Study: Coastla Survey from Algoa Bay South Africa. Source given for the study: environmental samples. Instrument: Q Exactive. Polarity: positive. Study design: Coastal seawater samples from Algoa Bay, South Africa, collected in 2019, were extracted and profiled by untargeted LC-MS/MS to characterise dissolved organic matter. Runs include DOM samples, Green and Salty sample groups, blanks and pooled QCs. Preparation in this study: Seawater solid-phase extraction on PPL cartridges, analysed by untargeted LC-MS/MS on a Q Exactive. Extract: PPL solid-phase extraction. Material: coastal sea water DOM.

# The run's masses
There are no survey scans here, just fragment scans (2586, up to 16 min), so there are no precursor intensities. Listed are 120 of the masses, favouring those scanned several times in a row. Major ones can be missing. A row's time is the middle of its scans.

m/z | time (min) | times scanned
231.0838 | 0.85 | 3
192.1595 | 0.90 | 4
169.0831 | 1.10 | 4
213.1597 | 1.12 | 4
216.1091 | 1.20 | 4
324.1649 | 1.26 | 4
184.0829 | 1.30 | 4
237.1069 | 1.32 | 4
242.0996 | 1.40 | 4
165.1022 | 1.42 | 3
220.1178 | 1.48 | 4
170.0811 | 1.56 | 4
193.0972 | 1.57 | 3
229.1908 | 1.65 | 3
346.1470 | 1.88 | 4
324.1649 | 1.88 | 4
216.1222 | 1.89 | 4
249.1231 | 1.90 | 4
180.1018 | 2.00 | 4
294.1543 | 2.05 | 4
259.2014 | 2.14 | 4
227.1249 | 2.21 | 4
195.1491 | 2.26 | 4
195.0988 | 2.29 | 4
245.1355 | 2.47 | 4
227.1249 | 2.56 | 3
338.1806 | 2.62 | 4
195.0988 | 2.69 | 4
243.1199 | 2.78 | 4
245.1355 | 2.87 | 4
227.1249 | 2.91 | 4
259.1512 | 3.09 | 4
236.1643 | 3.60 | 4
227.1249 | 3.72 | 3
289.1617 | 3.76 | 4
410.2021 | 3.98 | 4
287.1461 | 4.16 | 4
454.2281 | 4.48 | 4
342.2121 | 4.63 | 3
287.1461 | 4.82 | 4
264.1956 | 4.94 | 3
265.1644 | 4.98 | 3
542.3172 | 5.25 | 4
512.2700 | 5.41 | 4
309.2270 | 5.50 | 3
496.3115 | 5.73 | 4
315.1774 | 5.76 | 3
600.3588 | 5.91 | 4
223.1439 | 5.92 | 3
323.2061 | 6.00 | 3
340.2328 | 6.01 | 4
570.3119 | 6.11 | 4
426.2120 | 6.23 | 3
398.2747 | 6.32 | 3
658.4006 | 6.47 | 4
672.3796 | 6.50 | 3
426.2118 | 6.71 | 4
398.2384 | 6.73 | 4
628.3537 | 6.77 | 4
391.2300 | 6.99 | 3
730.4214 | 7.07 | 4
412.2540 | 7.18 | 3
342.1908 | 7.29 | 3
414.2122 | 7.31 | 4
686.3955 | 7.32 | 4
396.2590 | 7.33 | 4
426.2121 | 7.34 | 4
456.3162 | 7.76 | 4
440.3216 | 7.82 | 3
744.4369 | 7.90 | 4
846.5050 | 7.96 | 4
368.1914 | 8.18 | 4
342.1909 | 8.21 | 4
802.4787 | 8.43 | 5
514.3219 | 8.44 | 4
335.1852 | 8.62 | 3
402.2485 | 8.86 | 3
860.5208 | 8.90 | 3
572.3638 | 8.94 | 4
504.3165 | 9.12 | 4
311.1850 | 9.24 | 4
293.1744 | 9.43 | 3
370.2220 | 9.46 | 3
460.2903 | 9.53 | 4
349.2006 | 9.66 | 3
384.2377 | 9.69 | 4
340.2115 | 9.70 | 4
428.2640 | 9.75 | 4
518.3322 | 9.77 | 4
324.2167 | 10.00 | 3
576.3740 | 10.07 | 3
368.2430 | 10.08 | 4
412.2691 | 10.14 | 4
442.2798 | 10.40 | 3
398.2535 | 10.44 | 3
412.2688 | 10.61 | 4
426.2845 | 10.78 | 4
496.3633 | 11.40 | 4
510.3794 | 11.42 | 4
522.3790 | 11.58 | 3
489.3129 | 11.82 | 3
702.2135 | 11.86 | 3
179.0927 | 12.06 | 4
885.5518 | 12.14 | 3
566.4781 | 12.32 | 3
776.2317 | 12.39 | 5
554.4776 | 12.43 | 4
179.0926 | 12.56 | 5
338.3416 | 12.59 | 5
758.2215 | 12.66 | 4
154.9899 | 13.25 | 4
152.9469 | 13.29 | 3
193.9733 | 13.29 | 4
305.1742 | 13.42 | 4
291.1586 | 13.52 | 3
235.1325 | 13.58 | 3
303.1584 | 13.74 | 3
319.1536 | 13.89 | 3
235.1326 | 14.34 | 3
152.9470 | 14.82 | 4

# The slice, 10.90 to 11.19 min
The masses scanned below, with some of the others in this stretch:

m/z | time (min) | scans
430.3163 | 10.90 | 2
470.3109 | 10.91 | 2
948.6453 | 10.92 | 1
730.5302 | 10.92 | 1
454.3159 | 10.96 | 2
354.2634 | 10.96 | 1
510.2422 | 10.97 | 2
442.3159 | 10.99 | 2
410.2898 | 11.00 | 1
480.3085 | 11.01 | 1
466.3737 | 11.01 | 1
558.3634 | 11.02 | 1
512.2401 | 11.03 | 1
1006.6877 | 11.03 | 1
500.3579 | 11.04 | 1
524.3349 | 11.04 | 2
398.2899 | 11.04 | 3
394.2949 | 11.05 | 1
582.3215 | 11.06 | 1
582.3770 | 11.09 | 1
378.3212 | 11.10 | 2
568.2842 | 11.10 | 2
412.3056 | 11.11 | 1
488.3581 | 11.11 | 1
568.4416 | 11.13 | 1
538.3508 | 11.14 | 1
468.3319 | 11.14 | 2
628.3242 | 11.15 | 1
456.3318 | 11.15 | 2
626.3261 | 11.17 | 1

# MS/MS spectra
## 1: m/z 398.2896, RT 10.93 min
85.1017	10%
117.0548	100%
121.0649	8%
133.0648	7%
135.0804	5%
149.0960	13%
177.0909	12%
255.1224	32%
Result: Composition C22H40NO5+; not identified further. Estimated probability 1.00. Class: Phenol ethers.
Annotated peaks: 85.1017: C6H13+ | 117.0548: C5H9O3+ | 121.0649: C8H9O+ | 133.0648: C9H9O+ | 135.0804: C9H11O+ | 149.0960: C10H13O+ | 177.0909: C11H13O2+ | 255.1224: C13H19O5+

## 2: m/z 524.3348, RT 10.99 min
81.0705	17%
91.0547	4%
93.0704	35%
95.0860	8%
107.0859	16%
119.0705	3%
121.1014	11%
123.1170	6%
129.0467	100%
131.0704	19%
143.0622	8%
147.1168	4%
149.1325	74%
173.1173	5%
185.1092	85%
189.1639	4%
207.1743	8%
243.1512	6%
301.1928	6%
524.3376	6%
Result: By mass alone: 173.1173 C9H17O3+, 149.1325 C11H17+, 131.0704 C6H11O3+, 123.1170 C9H15+, 121.1014 C9H13+, 107.0859 C8H11+, 95.0860 C7H11+, 93.0704 C7H9+. Formula candidates: C25H51NO8P+, score 0.38. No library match.

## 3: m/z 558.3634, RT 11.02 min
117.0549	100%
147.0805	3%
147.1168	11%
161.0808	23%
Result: Formula candidates: C29H52NO9+, score 0.90. If C29H52NO9+: fragment formulas: 161.0808 C7H13O4+, 147.1168 C11H15+, 117.0549 C5H9O3+. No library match.

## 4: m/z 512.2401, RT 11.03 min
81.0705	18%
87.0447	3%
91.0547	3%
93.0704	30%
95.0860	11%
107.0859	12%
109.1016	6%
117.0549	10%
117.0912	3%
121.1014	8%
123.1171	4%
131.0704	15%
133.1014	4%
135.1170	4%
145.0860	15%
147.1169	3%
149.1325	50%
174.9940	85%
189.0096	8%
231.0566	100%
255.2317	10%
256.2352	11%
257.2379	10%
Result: By mass alone: 149.1325 C11H17+, 145.0860 C7H13O3+, 131.0704 C6H11O3+, 121.1014 C9H13+, 117.0549 C5H9O3+, 109.1016 C8H13+, 107.0859 C8H11+, 95.0860 C7H11+, 93.0704 C7H9+. Formula candidates: C22H39N3NaO7S+, score 0.13. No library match.

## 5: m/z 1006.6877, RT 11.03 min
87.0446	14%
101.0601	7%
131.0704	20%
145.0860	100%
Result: By mass alone: 145.0860 C7H13O3+, 131.0704 C6H11O3+, 101.0601 C5H9O2+, 87.0446 C4H7O2+. No confident formula. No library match.

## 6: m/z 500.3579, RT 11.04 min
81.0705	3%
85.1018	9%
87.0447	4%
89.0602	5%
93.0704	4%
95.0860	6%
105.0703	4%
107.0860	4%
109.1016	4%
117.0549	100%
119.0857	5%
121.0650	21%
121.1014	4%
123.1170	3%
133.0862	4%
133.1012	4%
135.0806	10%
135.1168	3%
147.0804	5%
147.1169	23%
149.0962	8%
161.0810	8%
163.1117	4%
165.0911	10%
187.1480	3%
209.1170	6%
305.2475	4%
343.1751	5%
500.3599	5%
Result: Composition C27H50NO7+; not identified further. Estimated probability 0.98.
Annotated peaks: 85.1018: C6H13+ | 93.0704: C7H9+ | 95.0860: C7H11+ | 105.0703: C8H9+ | 107.0860: C8H11+ | 117.0549: C5H9O3+ | 119.0857: C9H11+ | 121.0650: C8H9O+ | 135.0806: C9H11O+ | 147.0804: C10H11O+ | 147.1169: C11H15+ | 149.0962: C10H13O+ | 161.0810: C7H13O4+ | 163.1117: C11H15O+ | 165.0911: C10H13O2+ | 209.1170: C12H17O3+ | 343.1751: C17H27O7+ | 500.3599: C27H50NO7+ (precursor)

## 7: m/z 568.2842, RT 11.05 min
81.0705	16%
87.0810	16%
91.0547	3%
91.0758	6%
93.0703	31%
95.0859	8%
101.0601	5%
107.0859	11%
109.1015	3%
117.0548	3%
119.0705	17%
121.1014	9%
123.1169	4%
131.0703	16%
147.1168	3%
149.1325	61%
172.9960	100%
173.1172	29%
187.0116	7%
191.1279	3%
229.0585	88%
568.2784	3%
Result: Ion formula probably C26H51BrNO7+. Estimated probability 0.75.
Annotated peaks: 81.0705: C6H9+ | 87.0810: C5H11O+ | 91.0758: C4H11O2+ | 93.0703: C7H9+ | 95.0859: C7H11+ | 101.0601: C5H9O2+ | 107.0859: C8H11+ | 119.0705: C5H11O3+ | 121.1014: C9H13+ | 131.0703: C6H11O3+ | 149.1325: C11H17+ | 172.9960: C7H10Br+ | 173.1172: C9H17O3+ | 187.0116: C8H12Br+ | 229.0585: C11H18Br+ | 568.2784: C26H51BrNO7+ (precursor)

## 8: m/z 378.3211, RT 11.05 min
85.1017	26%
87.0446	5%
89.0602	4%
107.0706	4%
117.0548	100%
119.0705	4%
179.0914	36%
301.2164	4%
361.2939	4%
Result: [M+NH4]+ of C20H40O5; a weak lead is methyl 2-[2-(2-tridecoxyethoxy)ethoxy]acetate, CCCCCCCCCCCCCOCCOCCOCC(=O)OC or something close to it. Estimated probability 0.54.
Annotated peaks: 85.1017: C6H13+ | 87.0446: C4H7O2+ | 107.0706: C4H11O3+ | 117.0548: C5H9O3+ | 179.0914: C7H15O5+

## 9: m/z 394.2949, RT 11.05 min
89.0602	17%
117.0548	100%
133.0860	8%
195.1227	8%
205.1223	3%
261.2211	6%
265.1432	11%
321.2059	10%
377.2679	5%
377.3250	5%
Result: Ion formula probably C23H40NO4+. Estimated probability 0.80.
Annotated peaks: 117.0548: C5H9O3+ | 261.2211: C18H29O+ | 265.1432: C15H21O4+ | 321.2059: C19H29O4+

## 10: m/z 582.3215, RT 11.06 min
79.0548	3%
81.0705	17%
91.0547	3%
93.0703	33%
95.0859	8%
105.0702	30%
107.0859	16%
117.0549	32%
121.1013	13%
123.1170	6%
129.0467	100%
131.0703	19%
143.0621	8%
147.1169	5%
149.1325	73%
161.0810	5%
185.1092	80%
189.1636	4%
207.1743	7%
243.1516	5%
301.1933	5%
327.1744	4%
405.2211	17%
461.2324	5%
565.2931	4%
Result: By mass alone: 149.1325 C11H17+, 131.0703 C6H11O3+, 123.1170 C9H15+, 121.1013 C9H13+, 117.0549 C5H9O3+, 107.0859 C8H11+, 105.0702 C8H9+, 95.0859 C7H11+, 93.0703 C7H9+. No confident formula. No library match.

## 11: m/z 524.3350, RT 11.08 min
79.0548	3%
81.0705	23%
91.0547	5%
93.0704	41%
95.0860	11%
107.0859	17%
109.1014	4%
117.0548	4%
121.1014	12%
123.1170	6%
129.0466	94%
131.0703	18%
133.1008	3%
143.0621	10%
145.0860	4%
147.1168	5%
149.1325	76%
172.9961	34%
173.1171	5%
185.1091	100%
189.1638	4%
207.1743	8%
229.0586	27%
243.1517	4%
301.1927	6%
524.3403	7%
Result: By mass alone: 149.1325 C11H17+, 147.1168 C11H15+, 131.0703 C6H11O3+, 123.1170 C9H15+, 121.1014 C9H13+, 107.0859 C8H11+, 95.0860 C7H11+, 93.0704 C7H9+, 81.0705 C6H9+. Formula candidates: C25H51NO8P+, score 0.38. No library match.

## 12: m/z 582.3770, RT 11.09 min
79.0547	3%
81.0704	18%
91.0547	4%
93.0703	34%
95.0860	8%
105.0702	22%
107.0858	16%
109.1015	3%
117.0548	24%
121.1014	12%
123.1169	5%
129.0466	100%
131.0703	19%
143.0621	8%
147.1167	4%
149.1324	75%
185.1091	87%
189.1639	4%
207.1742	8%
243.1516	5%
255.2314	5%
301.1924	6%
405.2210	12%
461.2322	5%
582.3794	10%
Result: Formula candidates: C28H57NO9P+, score 0.53. The first would be C28H56NO9P as [M+H]+. If C28H57NO9P+: fragment formulas: 301.1924 C16H30O3P+, 255.2314 C16H31O2+, 207.1742 C14H23O+, 149.1324 C11H17+, 131.0703 C6H11O3+, 123.1169 C9H15+, 121.1014 C9H13+, 117.0548 C5H9O3+, 107.0858 C8H11+, 105.0702 C8H9+, 95.0860 C7H11+, 93.0703 C7H9+, 81.0704 C6H9+. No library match.

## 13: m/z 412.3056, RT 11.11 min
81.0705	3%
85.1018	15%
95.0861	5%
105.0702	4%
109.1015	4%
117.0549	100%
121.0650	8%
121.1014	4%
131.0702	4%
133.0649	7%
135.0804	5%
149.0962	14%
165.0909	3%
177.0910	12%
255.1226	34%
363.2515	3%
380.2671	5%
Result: Ion C23H42NO5+, likely [M+NH4]+ of C23H38O5; structure open. Estimated probability 0.95.
Annotated peaks: 85.1018: C6H13+ | 95.0861: C7H11+ | 117.0549: C5H9O3+ | 121.0650: C8H9O+ | 131.0702: C6H11O3+ | 133.0649: C9H9O+ | 135.0804: C9H11O+ | 149.0962: C10H13O+ | 177.0910: C11H13O2+ | 255.1226: C13H19O5+

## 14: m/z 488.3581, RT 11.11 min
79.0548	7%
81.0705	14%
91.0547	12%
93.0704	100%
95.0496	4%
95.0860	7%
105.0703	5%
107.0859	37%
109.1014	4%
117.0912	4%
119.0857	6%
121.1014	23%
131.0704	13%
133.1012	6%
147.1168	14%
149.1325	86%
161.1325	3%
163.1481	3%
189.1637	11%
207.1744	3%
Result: Ion formula probably C26H50NO7+. Estimated probability 0.75.
Annotated peaks: 79.0548: C6H7+ | 81.0705: C6H9+ | 91.0547: C7H7+ | 93.0704: C7H9+ | 95.0496: C6H7O+ | 95.0860: C7H11+ | 105.0703: C8H9+ | 107.0859: C8H11+ | 117.0912: C6H13O2+ | 119.0857: C9H11+ | 121.1014: C9H13+ | 131.0704: C6H11O3+ | 133.1012: C10H13+ | 147.1168: C11H15+ | 149.1325: C11H17+ | 189.1637: C14H21+

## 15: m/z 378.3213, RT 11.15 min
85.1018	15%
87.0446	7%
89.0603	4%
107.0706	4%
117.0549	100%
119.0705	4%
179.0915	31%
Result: [M+NH4]+ of C20H40O5; a weak lead is methyl 2-[2-(2-tridecoxyethoxy)ethoxy]acetate, CCCCCCCCCCCCCOCCOCCOCC(=O)OC or something close to it. Estimated probability 0.54.
Annotated peaks: 85.1018: C6H13+ | 87.0446: C4H7O2+ | 107.0706: C4H11O3+ | 117.0549: C5H9O3+ | 179.0915: C7H15O5+

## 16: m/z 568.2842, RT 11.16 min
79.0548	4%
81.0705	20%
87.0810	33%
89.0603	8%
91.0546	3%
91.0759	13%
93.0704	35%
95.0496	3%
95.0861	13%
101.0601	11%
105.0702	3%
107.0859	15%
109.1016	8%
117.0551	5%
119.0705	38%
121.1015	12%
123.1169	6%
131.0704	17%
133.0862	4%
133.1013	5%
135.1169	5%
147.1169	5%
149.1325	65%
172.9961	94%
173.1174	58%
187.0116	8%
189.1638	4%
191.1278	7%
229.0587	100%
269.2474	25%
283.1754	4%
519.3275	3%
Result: Ion formula probably C26H51BrNO7+. Estimated probability 0.75.
Annotated peaks: 81.0705: C6H9+ | 87.0810: C5H11O+ | 91.0759: C4H11O2+ | 93.0704: C7H9+ | 95.0861: C7H11+ | 101.0601: C5H9O2+ | 107.0859: C8H11+ | 109.1016: C8H13+ | 117.0551: C5H9O3+ | 119.0705: C5H11O3+ | 121.1015: C9H13+ | 123.1169: C9H15+ | 131.0704: C6H11O3+ | 133.1013: C10H13+ | 135.1169: C10H15+ | 147.1169: C11H15+ | 149.1325: C11H17+ | 172.9961: C7H10Br+ | 173.1174: C9H17O3+ | 187.0116: C8H12Br+ | 189.1638: C14H21+ | 191.1278: C9H19O4+ | 229.0587: C11H18Br+ | 269.2474: C17H33O2+

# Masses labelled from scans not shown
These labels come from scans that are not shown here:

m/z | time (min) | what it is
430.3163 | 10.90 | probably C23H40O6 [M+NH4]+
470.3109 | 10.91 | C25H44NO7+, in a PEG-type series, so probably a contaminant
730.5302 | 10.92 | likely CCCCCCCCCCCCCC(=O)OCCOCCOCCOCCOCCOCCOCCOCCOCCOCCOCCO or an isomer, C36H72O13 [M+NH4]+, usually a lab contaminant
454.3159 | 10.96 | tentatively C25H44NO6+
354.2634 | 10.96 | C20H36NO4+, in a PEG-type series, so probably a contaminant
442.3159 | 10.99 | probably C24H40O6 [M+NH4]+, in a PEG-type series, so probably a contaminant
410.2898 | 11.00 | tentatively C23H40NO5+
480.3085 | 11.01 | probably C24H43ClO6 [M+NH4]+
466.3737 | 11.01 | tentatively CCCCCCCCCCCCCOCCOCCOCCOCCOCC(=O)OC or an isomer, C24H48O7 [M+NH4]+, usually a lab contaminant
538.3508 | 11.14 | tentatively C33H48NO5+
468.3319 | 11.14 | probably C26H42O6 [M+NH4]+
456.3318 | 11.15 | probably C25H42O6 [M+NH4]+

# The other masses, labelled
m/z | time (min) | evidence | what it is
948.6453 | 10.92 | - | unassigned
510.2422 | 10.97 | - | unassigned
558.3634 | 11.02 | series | likely a PEG-type polymer or detergent, one of a series with steps of C2H4O
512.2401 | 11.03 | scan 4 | unassigned
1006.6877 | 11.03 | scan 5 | unassigned
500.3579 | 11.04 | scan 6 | C27H50NO7+
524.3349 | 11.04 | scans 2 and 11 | unassigned
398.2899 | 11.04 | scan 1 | C22H40NO5+, in a PEG-type series, so probably a contaminant
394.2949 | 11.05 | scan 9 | tentatively C23H40NO4+
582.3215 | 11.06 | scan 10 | unassigned
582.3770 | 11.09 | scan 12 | unassigned
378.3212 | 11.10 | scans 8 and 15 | tentatively methyl 2-[2-(2-tridecoxyethoxy)ethoxy]acetate or an isomer, C20H40O5 [M+NH4]+, usually a lab contaminant
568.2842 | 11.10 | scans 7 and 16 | tentatively C26H51BrNO7+
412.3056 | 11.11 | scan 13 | probably C23H38O5 [M+NH4]+
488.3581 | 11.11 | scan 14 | tentatively C26H50NO7+
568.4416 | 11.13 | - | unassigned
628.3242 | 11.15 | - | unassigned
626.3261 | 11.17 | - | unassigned